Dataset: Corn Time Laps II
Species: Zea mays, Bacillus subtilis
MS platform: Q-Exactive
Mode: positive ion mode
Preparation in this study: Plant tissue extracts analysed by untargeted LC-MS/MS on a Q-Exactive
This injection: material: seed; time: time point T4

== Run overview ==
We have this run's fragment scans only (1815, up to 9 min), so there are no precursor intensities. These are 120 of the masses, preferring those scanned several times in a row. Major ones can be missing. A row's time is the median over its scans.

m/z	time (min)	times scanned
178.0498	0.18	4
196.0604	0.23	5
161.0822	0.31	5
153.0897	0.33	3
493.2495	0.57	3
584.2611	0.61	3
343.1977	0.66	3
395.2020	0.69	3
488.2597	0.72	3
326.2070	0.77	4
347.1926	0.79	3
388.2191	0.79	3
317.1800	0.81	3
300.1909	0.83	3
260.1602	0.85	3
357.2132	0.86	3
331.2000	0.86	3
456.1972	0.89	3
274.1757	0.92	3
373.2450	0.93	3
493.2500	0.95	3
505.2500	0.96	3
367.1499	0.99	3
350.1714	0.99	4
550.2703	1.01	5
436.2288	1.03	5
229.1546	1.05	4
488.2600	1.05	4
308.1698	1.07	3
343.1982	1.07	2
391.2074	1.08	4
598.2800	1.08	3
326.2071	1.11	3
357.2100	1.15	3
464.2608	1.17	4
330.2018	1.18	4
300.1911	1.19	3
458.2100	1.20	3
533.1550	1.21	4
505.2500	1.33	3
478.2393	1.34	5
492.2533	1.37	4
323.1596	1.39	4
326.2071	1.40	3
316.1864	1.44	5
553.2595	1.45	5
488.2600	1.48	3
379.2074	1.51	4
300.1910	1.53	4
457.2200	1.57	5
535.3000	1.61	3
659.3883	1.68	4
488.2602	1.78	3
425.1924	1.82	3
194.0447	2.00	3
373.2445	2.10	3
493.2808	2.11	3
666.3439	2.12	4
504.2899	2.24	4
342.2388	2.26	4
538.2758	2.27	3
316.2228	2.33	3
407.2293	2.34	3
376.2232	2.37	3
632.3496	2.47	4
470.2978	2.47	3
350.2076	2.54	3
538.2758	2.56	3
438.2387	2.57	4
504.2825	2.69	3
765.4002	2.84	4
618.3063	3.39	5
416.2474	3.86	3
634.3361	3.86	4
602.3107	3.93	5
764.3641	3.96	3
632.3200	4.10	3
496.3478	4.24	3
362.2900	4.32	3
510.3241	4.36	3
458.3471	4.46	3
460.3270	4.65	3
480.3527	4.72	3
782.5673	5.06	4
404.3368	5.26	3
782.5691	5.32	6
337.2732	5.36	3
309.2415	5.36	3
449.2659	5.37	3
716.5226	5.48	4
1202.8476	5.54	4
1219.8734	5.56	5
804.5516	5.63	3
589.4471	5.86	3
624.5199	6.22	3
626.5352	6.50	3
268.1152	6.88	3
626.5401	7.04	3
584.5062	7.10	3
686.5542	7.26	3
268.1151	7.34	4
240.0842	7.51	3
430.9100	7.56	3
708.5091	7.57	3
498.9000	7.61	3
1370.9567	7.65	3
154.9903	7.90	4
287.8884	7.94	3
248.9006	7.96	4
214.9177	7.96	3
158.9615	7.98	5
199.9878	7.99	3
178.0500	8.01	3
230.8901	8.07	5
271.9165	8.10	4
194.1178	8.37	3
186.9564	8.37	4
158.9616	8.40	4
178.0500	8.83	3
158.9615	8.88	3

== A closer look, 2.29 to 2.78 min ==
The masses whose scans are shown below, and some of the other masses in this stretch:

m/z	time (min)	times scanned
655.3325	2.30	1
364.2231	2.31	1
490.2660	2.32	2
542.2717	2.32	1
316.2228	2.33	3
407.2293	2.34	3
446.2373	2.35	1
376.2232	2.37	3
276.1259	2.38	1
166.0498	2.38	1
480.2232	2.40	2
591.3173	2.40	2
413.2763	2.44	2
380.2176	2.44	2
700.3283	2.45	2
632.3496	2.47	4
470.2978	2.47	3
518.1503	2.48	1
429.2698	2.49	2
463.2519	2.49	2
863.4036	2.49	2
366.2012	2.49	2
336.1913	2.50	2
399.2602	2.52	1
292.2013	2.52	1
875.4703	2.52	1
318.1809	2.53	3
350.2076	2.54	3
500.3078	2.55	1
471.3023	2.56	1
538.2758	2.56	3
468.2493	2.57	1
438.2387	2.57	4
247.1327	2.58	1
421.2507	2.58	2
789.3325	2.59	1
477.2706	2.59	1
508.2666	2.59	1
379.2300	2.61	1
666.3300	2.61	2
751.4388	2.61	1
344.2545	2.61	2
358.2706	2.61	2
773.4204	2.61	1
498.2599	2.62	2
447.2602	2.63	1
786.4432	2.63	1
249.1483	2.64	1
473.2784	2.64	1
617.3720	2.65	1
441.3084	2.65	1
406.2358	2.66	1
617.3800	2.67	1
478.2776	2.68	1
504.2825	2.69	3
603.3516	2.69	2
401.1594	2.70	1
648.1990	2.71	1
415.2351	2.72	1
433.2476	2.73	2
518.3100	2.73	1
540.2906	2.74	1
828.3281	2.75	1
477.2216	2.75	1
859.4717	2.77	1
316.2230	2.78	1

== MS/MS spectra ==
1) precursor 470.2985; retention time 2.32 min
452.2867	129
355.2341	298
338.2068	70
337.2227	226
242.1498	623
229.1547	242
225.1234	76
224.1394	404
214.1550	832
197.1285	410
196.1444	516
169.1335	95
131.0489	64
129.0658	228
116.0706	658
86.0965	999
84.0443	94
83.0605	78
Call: Likely formula C22H39N5O6 ([M+H]+, ion C22H40N5O6+). Confidence 0.99.
Fragment ions:
- 83.0605 = C4H7N2+
- 84.0443 = C4H6NO+
- 86.0965 = C5H12N+
- 116.0706 = C5H10NO2+
- 129.0658 = C5H9N2O2+
- 131.0489 = C9H7O+
- 169.1335 = C9H17N2O+
- 196.1444 = C10H18N3O+
- 197.1285 = C10H17N2O2+
- 214.1550 = C10H20N3O2+
- 224.1394 = C11H18N3O2+
- 225.1234 = C11H17N2O3+
- 229.1547 = C11H21N2O3+
- 242.1498 = C11H20N3O3+
- 337.2227 = C17H29N4O3+ loss of C5H11NO3
- 338.2068 = C17H28N3O4+ loss of C5H12N2O2
- 355.2341 = C17H31N4O4+ loss of C5H9NO2
- 452.2867 = C22H38N5O5+ loss of H2O
Possible structures for C22H39N5O6 [M+H]+ (probability):
- Gln-Leu-Leu-Pro, CC(C)CC(NC(=O)C(N)CCC(N)=O)C(=O)NC(CC(C)C)C(=O)N1CCCC1C(=O)O (0.10)
- none of these (0.90)

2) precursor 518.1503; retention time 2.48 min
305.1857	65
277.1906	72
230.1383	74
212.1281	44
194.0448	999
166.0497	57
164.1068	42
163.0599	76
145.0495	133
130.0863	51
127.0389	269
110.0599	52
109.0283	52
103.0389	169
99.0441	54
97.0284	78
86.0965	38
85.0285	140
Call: Likely formula C21H27NO14 ([M+H]+, ion C21H28NO14+). Confidence 0.97. Likely class: Saccharolipids.
Fragment ions:
- 85.0285 = C4H5O2+
- 97.0284 = C5H5O2+
- 99.0441 = C5H7O2+
- 103.0389 = C4H7O3+
- 109.0283 = C6H5O2+
- 110.0599 = C6H8NO+
- 127.0389 = C6H7O3+
- 130.0863 = C6H12NO2+
- 145.0495 = C6H9O4+
- 163.0599 = C6H11O5+
- 164.1068 = C10H14NO+
- 166.0497 = C8H8NO3+
- 194.0448 = C9H8NO4+
- 212.1281 = C11H18NO3+
- 230.1383 = C11H20NO4+
Possible structures for C21H27NO14 [M+H]+ (probability):
- COc1ccc2c(c1)OC(OC1OC(COC(=O)CC(C)(O)CC(=O)O)C(O)C(O)C1O)C(=O)N2O (in silico) (0.12)
- none of these (0.88)

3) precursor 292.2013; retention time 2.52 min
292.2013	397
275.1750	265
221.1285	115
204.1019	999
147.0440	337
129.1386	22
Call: The ion is C16H26N3O2+. Confidence 1.00.
Fragment ions:
- 147.0440 = C9H7O2+ loss of C7H19N3
- 204.1019 = C12H14NO2+ loss of C4H12N2
- 221.1285 = C12H17N2O2+ loss of C4H9N
- 275.1750 = C16H23N2O2+ loss of NH3
- 292.2013 = precursor

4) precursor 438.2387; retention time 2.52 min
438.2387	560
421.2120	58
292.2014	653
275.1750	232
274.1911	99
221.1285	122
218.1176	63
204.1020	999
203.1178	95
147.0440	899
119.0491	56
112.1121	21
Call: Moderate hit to Dicoumaroyl Spermidine, O=C(C=Cc1ccc(O)cc1)NCCCCNCCCNC(=O)C=Cc1ccc(O)cc1; C25H31N3O4 as [M+H]+. The formula is firmer than the structure. Class: Benzenoids > Benzene and substituted derivatives.
Fragment ions:
- 119.0491 = C8H7O+
- 147.0440 = C9H7O2+
- 203.1178 = C12H15N2O+
- 204.1020 = C12H14NO2+
- 221.1285 = C12H17N2O2+
- 274.1911 = C16H24N3O+ loss of C9H8O3
- 275.1750 = C16H23N2O2+ loss of C9H9NO2
- 292.2014 = C16H26N3O2+ loss of C9H6O2
- 421.2120 = C25H29N2O4+ loss of NH3
- 438.2387 = precursor

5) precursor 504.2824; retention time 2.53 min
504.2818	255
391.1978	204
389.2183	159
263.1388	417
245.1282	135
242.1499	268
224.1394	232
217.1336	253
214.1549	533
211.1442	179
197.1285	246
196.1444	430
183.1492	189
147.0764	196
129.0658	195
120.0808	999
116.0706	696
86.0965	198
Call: Likely formula C25H37N5O6 ([M+H]+, ion C25H38N5O6+). Confidence 0.99.
Fragment ions:
- 86.0965 = C5H12N+
- 116.0706 = C5H10NO2+
- 120.0808 = C8H10N+
- 129.0658 = C5H9N2O2+
- 147.0764 = C5H11N2O3+
- 183.1492 = C10H19N2O+
- 196.1444 = C10H18N3O+
- 197.1285 = C10H17N2O2+
- 211.1442 = C11H19N2O2+
- 214.1549 = C10H20N3O2+
- 217.1336 = C13H17N2O+
- 224.1394 = C11H18N3O2+
- 242.1499 = C11H20N3O3+
- 245.1282 = C14H17N2O2+
- 263.1388 = C14H19N2O3+
- 389.2183 = C20H29N4O4+ loss of C5H9NO2
- 391.1978 = C19H27N4O5+ loss of C6H11NO
- 504.2818 = precursor
Possible structures for C25H37N5O6 [M+H]+ (probability):
- CC(C)CC(NC(=O)C(N)CCC(N)=O)C(=O)NC(Cc1ccccc1)C(=O)N1CCCC1C(=O)O (in silico) (0.07)
- CCC(C)C(NC(=O)C(N)CCC(N)=O)C(=O)NC(Cc1ccccc1)C(=O)N1CCCC1C(=O)O (in silico) (0.03)
- none of these (0.90)

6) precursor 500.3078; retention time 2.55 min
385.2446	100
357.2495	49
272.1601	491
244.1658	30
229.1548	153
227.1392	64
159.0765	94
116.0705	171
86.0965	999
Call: Likely formula C23H41N5O7 ([M+H]+, ion C23H42N5O7+). Confidence 0.97.
Fragment ions:
- 86.0965 = C5H12N+
- 116.0705 = C5H10NO2+
- 159.0765 = C6H11N2O3+
- 227.1392 = C11H19N2O3+
- 229.1548 = C11H21N2O3+
- 272.1601 = C12H22N3O4+
- 357.2495 = C17H33N4O4+ loss of C6H9NO3
- 385.2446 = C18H33N4O5+ loss of C5H9NO2

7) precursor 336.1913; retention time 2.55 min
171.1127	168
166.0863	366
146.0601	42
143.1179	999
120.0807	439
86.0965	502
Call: Likely formula C17H25N3O4 ([M+H]+, ion C17H26N3O4+). Confidence 1.00.
Fragment ions:
- 86.0965 = C5H12N+
- 120.0807 = C8H10N+
- 143.1179 = C7H15N2O+ loss of C10H11NO3
- 146.0601 = C9H8NO+ loss of C8H18N2O3
- 166.0863 = C9H12NO2+ loss of C8H14N2O2
- 171.1127 = C8H15N2O2+ loss of C9H11NO2
Possible structures for C17H25N3O4 [M+H]+ (probability):
- Gly-Leu-Phe, CC(C)CC(NC(=O)CN)C(=O)NC(Cc1ccccc1)C(=O)O (0.20)
- Leu-Gly-Phe, CC(C)CC(N)C(=O)NCC(=O)NC(Cc1ccccc1)C(=O)O (0.05)
- Val-Ala-Phe, CC(NC(=O)C(N)C(C)C)C(=O)NC(Cc1ccccc1)C(=O)O (0.04)
- none of these (0.71)

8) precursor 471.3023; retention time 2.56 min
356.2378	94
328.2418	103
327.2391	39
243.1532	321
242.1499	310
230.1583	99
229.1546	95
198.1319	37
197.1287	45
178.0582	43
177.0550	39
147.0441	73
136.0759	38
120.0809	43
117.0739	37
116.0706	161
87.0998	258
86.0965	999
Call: Best ion formula, uncertain: C22H40N5O6+. The selected precursor is its M+1 isotope peak. Confidence 0.53.

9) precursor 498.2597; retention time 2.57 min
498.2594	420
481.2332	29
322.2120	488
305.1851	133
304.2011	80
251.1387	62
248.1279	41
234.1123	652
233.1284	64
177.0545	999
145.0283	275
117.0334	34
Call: [M+H]+ of Di-feruloyl-spermidine (C27H35N3O6); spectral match. COc1cc(C=CC(=O)NCCCCNCCCNC(=O)C=Cc2ccc(O)c(OC)c2)ccc1O. Belongs to Benzenoids / Phenols.
Fragment ions:
- 145.0283 = C9H5O2+
- 177.0545 = C10H9O3+ feruloyl acylium
- 234.1123 = C13H16NO3+ (*CCCNC(=O)C=Cc1ccc(O)c(OC)c1)
- 305.1851 = C17H25N2O3+ loss of C10H11NO3
- 322.2120 = C17H28N3O3+ loss of C10H8O3
- 498.2594 = precursor

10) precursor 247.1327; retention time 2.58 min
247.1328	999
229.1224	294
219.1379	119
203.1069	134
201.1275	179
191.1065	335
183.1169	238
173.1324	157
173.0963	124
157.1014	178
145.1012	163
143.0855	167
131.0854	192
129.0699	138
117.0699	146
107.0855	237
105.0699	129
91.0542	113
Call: The ion is C15H19O3+. Confidence 1.00. Likely class: Prenol lipids.
Fragment ions:
- 91.0542 = C7H7+ loss of C8H12O3
- 105.0699 = C8H9+ loss of C7H10O3
- 107.0855 = C8H11+ loss of C7H8O3
- 117.0699 = C9H9+ loss of C6H10O3
- 129.0699 = C10H9+ loss of C5H10O3
- 131.0854 = C10H11+ loss of C5H8O3
- 143.0855 = C11H11+ loss of C4H8O3
- 145.1012 = C11H13+ loss of C4H6O3
- 157.1014 = C12H13+ loss of C3H6O3
- 173.0963 = C12H13O+ loss of C3H6O2
- 173.1324 = C13H17+ loss of C2H2O3
- 183.1169 = C14H15+ loss of CH2O2 + H2O
- 191.1065 = C12H15O2+ loss of C3H4O
- 201.1275 = C14H17O+ loss of CH2O2
- 203.1069 = C13H15O2+ loss of C2H4O
- 219.1379 = C14H19O2+ loss of CO
- 229.1224 = C15H17O2+ loss of H2O
- 247.1328 = precursor

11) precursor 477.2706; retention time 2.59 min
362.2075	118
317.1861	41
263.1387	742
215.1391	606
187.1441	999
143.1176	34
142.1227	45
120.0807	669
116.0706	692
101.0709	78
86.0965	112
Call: Likely formula C24H36N4O6 ([M+H]+, ion C24H37N4O6+). Confidence 0.99. Likely class: Polypeptides.
Fragment ions:
- 86.0965 = C5H12N+
- 101.0709 = C4H9N2O+
- 116.0706 = C5H10NO2+
- 120.0807 = C8H10N+
- 142.1227 = C8H16NO+
- 187.1441 = C9H19N2O2+
- 215.1391 = C10H19N2O3+
- 263.1387 = C14H19N2O3+
- 317.1861 = C18H25N2O3+ loss of C6H12N2O3
- 362.2075 = C19H28N3O4+ loss of C5H9NO2
Possible structures for C24H36N4O6 [M+H]+ (probability):
- CCC(C)C(NC(=O)C(N)C(C)O)C(=O)NC(Cc1ccccc1)C(=O)N1CCCC1C(=O)O (in silico) (0.19)
- CC(C)CC(NC(=O)C(N)C(C)O)C(=O)NC(Cc1ccccc1)C(=O)N1CCCC1C(=O)O (in silico) (0.03)
- none of these (0.78)

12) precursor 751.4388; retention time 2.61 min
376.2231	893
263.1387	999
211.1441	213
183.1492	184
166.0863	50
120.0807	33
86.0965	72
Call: The ion is C40H59N6O8+. Confidence 0.96.
Fragment ions:
- 86.0965 = C5H12N+
- 166.0863 = C9H12NO2+
- 183.1492 = C10H19N2O+
- 211.1441 = C11H19N2O2+
- 263.1387 = C14H19N2O3+
- 376.2231 = C20H30N3O4+

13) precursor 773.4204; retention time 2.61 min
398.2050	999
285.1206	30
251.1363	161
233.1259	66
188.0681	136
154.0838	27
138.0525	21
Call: The ion is C40H58N6NaO8+. Confidence 0.97.
Fragment ions:
- 188.0681 = C9H11NNaO2+
- 233.1259 = C11H18N2NaO2+
- 251.1363 = C11H20N2NaO3+

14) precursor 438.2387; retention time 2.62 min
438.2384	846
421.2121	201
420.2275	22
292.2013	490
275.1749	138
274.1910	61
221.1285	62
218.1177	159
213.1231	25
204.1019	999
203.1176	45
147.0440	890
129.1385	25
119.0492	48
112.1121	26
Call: The ion is C25H32N3O4+. Confidence 1.00.
Fragment ions:
- 119.0492 = C8H7O+
- 147.0440 = C9H7O2+
- 203.1176 = C12H15N2O+
- 204.1019 = C12H14NO2+
- 218.1177 = C13H16NO2+
- 221.1285 = C12H17N2O2+
- 274.1910 = C16H24N3O+ loss of C9H8O3
- 275.1749 = C16H23N2O2+ loss of C9H9NO2
- 292.2013 = C16H26N3O2+ loss of C9H6O2
- 421.2121 = C25H29N2O4+ loss of NH3
- 438.2384 = precursor

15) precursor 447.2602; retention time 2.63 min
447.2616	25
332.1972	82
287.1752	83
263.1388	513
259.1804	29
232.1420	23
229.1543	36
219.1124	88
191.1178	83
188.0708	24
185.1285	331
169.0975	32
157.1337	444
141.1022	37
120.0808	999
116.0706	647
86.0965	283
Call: Likely formula C23H34N4O5 ([M+H]+, ion C23H35N4O5+). Confidence 1.00. Likely class: Polypeptides.
Fragment ions:
- 86.0965 = C5H12N+
- 116.0706 = C5H10NO2+
- 120.0808 = C8H10N+
- 157.1337 = C8H17N2O+
- 185.1285 = C9H17N2O2+
- 191.1178 = C11H15N2O+
- 219.1124 = C12H15N2O2+
- 263.1388 = C14H19N2O3+ loss of C9H16N2O2
- 287.1752 = C17H23N2O2+ loss of C6H12N2O3
- 332.1972 = C18H26N3O3+ loss of C5H9NO2
- 447.2616 = precursor

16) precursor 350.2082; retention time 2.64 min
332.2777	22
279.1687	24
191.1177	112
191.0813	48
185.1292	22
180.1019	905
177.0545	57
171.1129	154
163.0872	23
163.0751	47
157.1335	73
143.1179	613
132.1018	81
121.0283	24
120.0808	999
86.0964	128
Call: Likely formula C18H27N3O4 ([M+H]+, ion C18H28N3O4+). Confidence 0.99.
Fragment ions:
- 86.0964 = C5H12N+
- 120.0808 = C8H10N+
- 132.1018 = C6H14NO2+
- 143.1179 = C7H15N2O+
- 157.1335 = C8H17N2O+ loss of C10H11NO3
- 163.0751 = C10H11O2+ loss of C8H17N3O2
- 171.1129 = C8H15N2O2+ loss of C10H13NO2
- 177.0545 = C10H9O3+ loss of C8H19N3O
- 180.1019 = C10H14NO2+ loss of C8H14N2O2
- 191.0813 = C10H11N2O2+ loss of C8H17NO2
- 191.1177 = C11H15N2O+ loss of C7H13NO3

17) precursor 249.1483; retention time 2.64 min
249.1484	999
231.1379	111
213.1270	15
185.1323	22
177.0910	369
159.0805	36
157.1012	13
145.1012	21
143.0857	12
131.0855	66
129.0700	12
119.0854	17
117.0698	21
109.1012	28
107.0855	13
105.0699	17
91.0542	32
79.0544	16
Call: The ion is C15H21O3+. Possibly formed in the source. Confidence 1.00.
Fragment ions:
- 79.0544 = C6H7+ loss of C9H14O3
- 91.0542 = C7H7+ loss of C8H14O3
- 105.0699 = C8H9+ loss of C7H12O3
- 109.1012 = C8H13+ loss of C7H8O3
- 117.0698 = C9H9+ loss of C6H12O3
- 119.0854 = C9H11+ loss of C6H10O3
- 131.0855 = C10H11+ loss of C5H10O3
- 145.1012 = C11H13+ loss of C4H8O3
- 159.0805 = C11H11O+ loss of C4H10O2
- 177.0910 = C11H13O2+ loss of C4H8O
- 185.1323 = C14H17+ loss of CH2O2 + H2O
- 213.1270 = C15H17O+ loss of 2 H2O
- 231.1379 = C15H19O2+ loss of H2O
- 249.1484 = precursor

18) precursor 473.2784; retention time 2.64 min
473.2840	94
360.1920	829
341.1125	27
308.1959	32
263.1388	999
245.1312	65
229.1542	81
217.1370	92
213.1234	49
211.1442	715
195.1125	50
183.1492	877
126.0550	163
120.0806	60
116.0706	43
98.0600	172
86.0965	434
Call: Likely formula C25H36N4O5 ([M+H]+, ion C25H37N4O5+). Confidence 1.00. Likely class: Polypeptides.
Fragment ions:
- 86.0965 = C5H12N+
- 98.0600 = C5H8NO+
- 116.0706 = C5H10NO2+
- 120.0806 = C8H10N+
- 126.0550 = C6H8NO2+
- 183.1492 = C10H19N2O+
- 195.1125 = C10H15N2O2+
- 211.1442 = C11H19N2O2+
- 213.1234 = C10H17N2O3+
- 229.1542 = C11H21N2O3+
- 263.1388 = C14H19N2O3+
- 360.1920 = C19H26N3O4+ loss of C6H11NO
Possible structures for C25H36N4O5 [M+H]+ (probability):
- CCC(C)C(N)C(=O)N1CCCC1C(=O)N1CCCC1C(=O)NC(Cc1ccccc1)C(=O)O (in silico) (0.10)
- CC(C)CC(N)C(=O)N1CCCC1C(=O)N1CCCC1C(=O)NC(Cc1ccccc1)C(=O)O (in silico) (0.08)
- none of these (0.82)

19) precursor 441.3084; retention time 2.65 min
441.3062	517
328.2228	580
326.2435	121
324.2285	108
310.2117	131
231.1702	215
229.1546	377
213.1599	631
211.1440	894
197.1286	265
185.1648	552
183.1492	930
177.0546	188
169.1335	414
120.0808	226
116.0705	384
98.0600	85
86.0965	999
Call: Likely formula C22H40N4O5 ([M+H]+, ion C22H41N4O5+). Confidence 0.98.
Fragment ions:
- 86.0965 = C5H12N+
- 98.0600 = C5H8NO+
- 116.0705 = C5H10NO2+
- 120.0808 = C8H10N+
- 169.1335 = C9H17N2O+
- 177.0546 = C10H9O3+
- 183.1492 = C10H19N2O+
- 185.1648 = C10H21N2O+
- 197.1286 = C10H17N2O2+
- 211.1440 = C11H19N2O2+
- 213.1599 = C11H21N2O2+
- 229.1546 = C11H21N2O3+
- 231.1702 = C11H23N2O3+
- 310.2117 = C16H28N3O3+ loss of C6H13NO2
- 324.2285 = C17H30N3O3+ loss of C5H11NO2
- 326.2435 = C17H32N3O3+ loss of C5H9NO2
- 328.2228 = C16H30N3O4+ loss of C6H11NO
- 441.3062 = precursor

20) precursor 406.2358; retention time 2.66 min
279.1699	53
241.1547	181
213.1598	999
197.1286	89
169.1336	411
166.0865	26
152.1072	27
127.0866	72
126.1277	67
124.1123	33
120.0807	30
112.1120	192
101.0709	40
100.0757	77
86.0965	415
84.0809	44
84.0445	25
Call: Likely formula C21H31N3O5 ([M+H]+, ion C21H32N3O5+). Confidence 0.96.
Fragment ions:
- 84.0809 = C5H10N+
- 86.0965 = C5H12N+
- 100.0757 = C5H10NO+
- 101.0709 = C4H9N2O+
- 112.1120 = C7H14N+
- 126.1277 = C8H16N+
- 127.0866 = C6H11N2O+
- 169.1336 = C9H17N2O+
- 197.1286 = C10H17N2O2+
- 213.1598 = C11H21N2O2+ loss of C10H11NO3
- 241.1547 = C12H21N2O3+ loss of C9H11NO2
- 279.1699 = C15H23N2O3+ loss of C6H9NO2

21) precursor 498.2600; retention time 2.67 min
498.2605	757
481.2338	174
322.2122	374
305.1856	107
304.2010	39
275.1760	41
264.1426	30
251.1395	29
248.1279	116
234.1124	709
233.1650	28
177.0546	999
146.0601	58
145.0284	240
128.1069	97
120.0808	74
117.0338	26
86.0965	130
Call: The ion is C27H36N3O6+. Confidence 1.00. Likely class: Phenols.
Fragment ions:
- 86.0965 = C5H12N+
- 120.0808 = C8H10N+
- 128.1069 = C7H14NO+
- 145.0284 = C9H5O2+
- 146.0601 = C9H8NO+
- 177.0546 = C10H9O3+
- 234.1124 = C13H16NO3+
- 248.1279 = C14H18NO3+
- 275.1760 = C16H23N2O2+
- 305.1856 = C17H25N2O3+ loss of C10H11NO3
- 322.2122 = C17H28N3O3+ loss of C10H8O3
- 481.2338 = C27H33N2O6+ loss of NH3
- 498.2605 = precursor

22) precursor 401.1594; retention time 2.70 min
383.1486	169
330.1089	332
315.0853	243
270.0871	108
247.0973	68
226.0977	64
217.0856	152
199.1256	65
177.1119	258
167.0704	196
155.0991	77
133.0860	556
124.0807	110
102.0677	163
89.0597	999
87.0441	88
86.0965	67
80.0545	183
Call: Probably not a sample metabolite as such: calcium adduct ion, CaC16H29N2O7+. Confidence 0.58.

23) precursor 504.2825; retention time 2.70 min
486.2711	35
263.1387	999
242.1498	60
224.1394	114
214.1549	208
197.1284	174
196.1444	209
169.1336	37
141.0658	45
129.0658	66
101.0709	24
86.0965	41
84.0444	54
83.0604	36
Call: Likely formula C25H37N5O6 ([M+H]+, ion C25H38N5O6+). Confidence 0.97.
Fragment ions:
- 84.0444 = C4H6NO+
- 86.0965 = C5H12N+
- 129.0658 = C5H9N2O2+
- 141.0658 = C6H9N2O2+
- 196.1444 = C10H18N3O+
- 197.1284 = C10H17N2O2+
- 214.1549 = C10H20N3O2+
- 224.1394 = C11H18N3O2+
- 242.1498 = C11H20N3O3+
- 263.1387 = C14H19N2O3+
Possible structures for C25H37N5O6 [M+H]+ (probability):
- CC(C)CC(NC(=O)C(N)CCC(N)=O)C(=O)N1CCCC1C(=O)NC(Cc1ccccc1)C(=O)O (in silico) (0.10)
- CCC(C)C(NC(=O)C(N)CCC(N)=O)C(=O)N1CCCC1C(=O)NC(Cc1ccccc1)C(=O)O (in silico) (0.03)
- none of these (0.87)

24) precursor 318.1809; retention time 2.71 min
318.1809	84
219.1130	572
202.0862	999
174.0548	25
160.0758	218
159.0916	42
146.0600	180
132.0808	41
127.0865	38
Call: Likely formula C17H23N3O3 ([M+H]+, ion C17H24N3O3+). Confidence 1.00. Likely class: Carboxylic acids and derivatives.
Fragment ions:
- 132.0808 = C9H10N+ loss of C8H14N2O3
- 146.0600 = C9H8NO+ loss of C8H16N2O2
- 159.0916 = C10H11N2+ loss of C7H13NO3
- 160.0758 = C10H10NO+ loss of C7H14N2O2
- 202.0862 = C12H12NO2+ loss of C5H12N2O
- 219.1130 = C12H15N2O2+ loss of C5H9NO
- 318.1809 = precursor
Possible structures for C17H23N3O3 [M+H]+ (probability):
- COC(=O)C(Cc1c[nH]c2ccccc12)NC(=O)C(N)C(C)C (in silico) (0.20)
- none of these (0.80)

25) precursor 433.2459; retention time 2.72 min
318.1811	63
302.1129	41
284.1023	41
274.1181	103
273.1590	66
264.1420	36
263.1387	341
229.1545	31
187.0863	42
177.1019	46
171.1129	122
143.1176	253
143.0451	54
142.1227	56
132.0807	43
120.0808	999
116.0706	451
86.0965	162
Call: Likely formula C22H32N4O5 ([M+H]+, ion C22H33N4O5+). Confidence 0.99.
Fragment ions:
- 86.0965 = C5H12N+
- 116.0706 = C5H10NO2+
- 120.0808 = C8H10N+
- 132.0807 = C9H10N+
- 142.1227 = C8H16NO+
- 143.0451 = C5H7N2O3+
- 143.1176 = C7H15N2O+
- 171.1129 = C8H15N2O2+
- 177.1019 = C10H13N2O+
- 187.0863 = C11H11N2O+
- 263.1387 = C14H19N2O3+ loss of C8H14N2O2
- 273.1590 = C16H21N2O2+ loss of C6H12N2O3
- 274.1181 = C14H16N3O3+ loss of C8H17NO2
- 302.1129 = C15H16N3O4+ loss of C7H17NO
- 318.1811 = C17H24N3O3+ loss of C5H9NO2
Possible structures for C22H32N4O5 [M+H]+ (probability):
- CC(C)CC(NC(=O)CN)C(=O)NC(Cc1ccccc1)C(=O)N1CCCC1C(=O)O (in silico) (0.09)
- CCC(C)C(NC(=O)CN)C(=O)NC(Cc1ccccc1)C(=O)N1CCCC1C(=O)O (in silico) (0.05)
- none of these (0.86)

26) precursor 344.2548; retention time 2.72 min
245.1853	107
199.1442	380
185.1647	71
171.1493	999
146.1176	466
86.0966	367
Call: Likely formula C17H33N3O4 ([M+H]+, ion C17H34N3O4+). Confidence 0.99. Likely class: Polypeptides.
Fragment ions:
- 86.0966 = C5H12N+
- 146.1176 = C7H16NO2+ loss of C10H18N2O2
- 171.1493 = C9H19N2O+ loss of C8H15NO3
- 185.1647 = C10H21N2O+ loss of C7H13NO3
- 199.1442 = C10H19N2O2+ loss of C7H15NO2
- 245.1853 = C12H25N2O3+ loss of C5H9NO

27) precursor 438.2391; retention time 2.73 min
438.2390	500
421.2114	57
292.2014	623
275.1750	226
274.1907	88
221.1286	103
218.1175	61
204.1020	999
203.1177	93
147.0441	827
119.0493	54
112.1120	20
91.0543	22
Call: C25H31N3O4, [M+H]+: Dicoumaroyl Spermidine or an isomer (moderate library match). O=C(C=Cc1ccc(O)cc1)NCCCCNCCCNC(=O)C=Cc1ccc(O)cc1. (Benzenoids > Benzene and substituted derivatives).
Fragment ions:
- 119.0493 = C8H7O+
- 147.0441 = C9H7O2+
- 203.1177 = C12H15N2O+
- 204.1020 = C12H14NO2+
- 221.1286 = C12H17N2O2+
- 274.1907 = C16H24N3O+ loss of C9H8O3
- 275.1750 = C16H23N2O2+ loss of C9H9NO2
- 292.2014 = C16H26N3O2+ loss of C9H6O2
- 421.2114 = C25H29N2O4+ loss of NH3
- 438.2390 = precursor

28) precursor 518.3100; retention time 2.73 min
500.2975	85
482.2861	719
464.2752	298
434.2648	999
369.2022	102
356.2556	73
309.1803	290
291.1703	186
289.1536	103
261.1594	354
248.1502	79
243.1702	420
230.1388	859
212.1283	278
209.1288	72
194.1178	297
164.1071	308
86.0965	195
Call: Low-mass fragments fit 164.1071 C10H14NO+, 86.0965 C5H12N+. Often a marker: 86.0965 (leucine or isoleucine immonium); isomers are possible.

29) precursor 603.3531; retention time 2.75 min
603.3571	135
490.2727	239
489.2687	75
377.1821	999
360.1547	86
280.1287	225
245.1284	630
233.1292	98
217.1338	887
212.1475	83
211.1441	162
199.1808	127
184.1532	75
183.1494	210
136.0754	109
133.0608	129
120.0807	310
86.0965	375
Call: Likely formula C30H46N6O7 ([M+H]+, ion C30H47N6O7+). Confidence 0.99.
Fragment ions:
- 86.0965 = C5H12N+
- 120.0807 = C8H10N+
- 133.0608 = C4H9N2O3+
- 136.0754 = C8H10NO+
- 183.1494 = C10H19N2O+
- 199.1808 = C11H23N2O+
- 211.1441 = C11H19N2O2+
- 217.1338 = C13H17N2O+
- 233.1292 = C13H17N2O2+
- 245.1284 = C14H17N2O2+
- 280.1287 = C13H18N3O4+
- 360.1547 = C18H22N3O5+
- 377.1821 = C18H25N4O5+
- 489.2687 = C25H37N4O6+ loss of C5H10N2O
- 603.3571 = precursor

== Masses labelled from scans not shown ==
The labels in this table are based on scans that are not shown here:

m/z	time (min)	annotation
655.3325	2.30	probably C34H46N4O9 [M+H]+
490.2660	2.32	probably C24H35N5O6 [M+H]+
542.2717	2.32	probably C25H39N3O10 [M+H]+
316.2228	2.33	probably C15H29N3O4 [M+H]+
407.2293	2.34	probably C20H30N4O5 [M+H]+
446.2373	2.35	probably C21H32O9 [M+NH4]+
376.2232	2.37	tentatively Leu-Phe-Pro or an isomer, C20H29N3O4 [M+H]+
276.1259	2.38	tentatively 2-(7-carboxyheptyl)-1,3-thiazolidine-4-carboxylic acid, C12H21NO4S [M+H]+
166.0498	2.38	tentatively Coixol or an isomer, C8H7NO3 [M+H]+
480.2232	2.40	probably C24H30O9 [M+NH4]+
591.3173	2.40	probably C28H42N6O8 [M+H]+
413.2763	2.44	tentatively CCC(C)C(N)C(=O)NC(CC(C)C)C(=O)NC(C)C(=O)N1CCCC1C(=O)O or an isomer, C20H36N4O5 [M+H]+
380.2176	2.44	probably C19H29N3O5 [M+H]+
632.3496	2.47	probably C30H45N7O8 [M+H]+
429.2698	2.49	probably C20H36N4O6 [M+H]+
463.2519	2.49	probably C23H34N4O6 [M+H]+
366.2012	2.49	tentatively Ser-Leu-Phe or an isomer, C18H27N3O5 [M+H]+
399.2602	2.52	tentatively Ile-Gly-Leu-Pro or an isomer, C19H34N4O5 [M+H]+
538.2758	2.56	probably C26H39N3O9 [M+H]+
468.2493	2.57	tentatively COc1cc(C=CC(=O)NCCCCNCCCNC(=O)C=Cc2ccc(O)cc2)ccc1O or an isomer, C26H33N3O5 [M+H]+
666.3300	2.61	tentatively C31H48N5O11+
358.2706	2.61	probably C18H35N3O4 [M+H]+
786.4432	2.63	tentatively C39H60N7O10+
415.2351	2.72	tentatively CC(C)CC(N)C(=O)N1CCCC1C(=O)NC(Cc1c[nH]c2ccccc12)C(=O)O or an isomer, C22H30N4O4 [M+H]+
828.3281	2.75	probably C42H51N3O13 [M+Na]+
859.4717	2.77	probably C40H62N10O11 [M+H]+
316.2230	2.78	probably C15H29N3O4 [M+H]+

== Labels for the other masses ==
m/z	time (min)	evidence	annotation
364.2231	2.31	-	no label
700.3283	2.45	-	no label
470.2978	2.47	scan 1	probably C22H39N5O6 [M+H]+
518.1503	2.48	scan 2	probably C21H27NO14 [M+H]+
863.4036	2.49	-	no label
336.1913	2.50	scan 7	probably C17H25N3O4 [M+H]+
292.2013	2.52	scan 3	C16H26N3O2+
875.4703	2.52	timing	probably [2M+H]+ of the molecule that gives 438.2387 (tentatively Dicoumaroyl Spermidine or an isomer)
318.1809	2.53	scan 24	probably C17H23N3O3 [M+H]+
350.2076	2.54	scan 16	probably C18H27N3O4 [M+H]+
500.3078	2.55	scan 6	probably C23H41N5O7 [M+H]+
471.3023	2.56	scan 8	perhaps an isotope peak of C22H40N5O6+
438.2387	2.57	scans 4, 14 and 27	tentatively Dicoumaroyl Spermidine or an isomer, C25H31N3O4 [M+H]+
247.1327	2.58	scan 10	C15H19O3+
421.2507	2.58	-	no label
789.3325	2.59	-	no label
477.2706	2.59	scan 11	probably C24H36N4O6 [M+H]+
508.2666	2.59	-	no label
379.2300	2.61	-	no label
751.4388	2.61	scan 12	C40H59N6O8+
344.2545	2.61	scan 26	probably C17H33N3O4 [M+H]+
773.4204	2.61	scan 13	C40H58N6NaO8+
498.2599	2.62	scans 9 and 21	putatively Di-feruloyl-spermidine, C27H35N3O6 [M+H]+
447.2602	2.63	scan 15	probably C23H34N4O5 [M+H]+
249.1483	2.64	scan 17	C15H21O3+
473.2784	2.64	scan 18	probably C25H36N4O5 [M+H]+
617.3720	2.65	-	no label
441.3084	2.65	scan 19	probably C22H40N4O5 [M+H]+
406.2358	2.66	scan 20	probably C21H31N3O5 [M+H]+
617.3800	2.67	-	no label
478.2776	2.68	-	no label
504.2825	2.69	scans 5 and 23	probably C25H37N5O6 [M+H]+
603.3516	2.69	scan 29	probably C30H46N6O7 [M+H]+
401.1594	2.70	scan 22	probably a calcium adduct ion
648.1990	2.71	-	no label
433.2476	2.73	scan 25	probably C22H32N4O5 [M+H]+
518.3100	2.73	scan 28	no label
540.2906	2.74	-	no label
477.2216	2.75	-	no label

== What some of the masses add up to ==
- At 2.57 min, 2 masses probably come from one molecule, tentatively Dicoumaroyl Spermidine or an isomer (C25H31N3O4): 438.2387 [M+H]+ and 875.4703 [2M+H]+.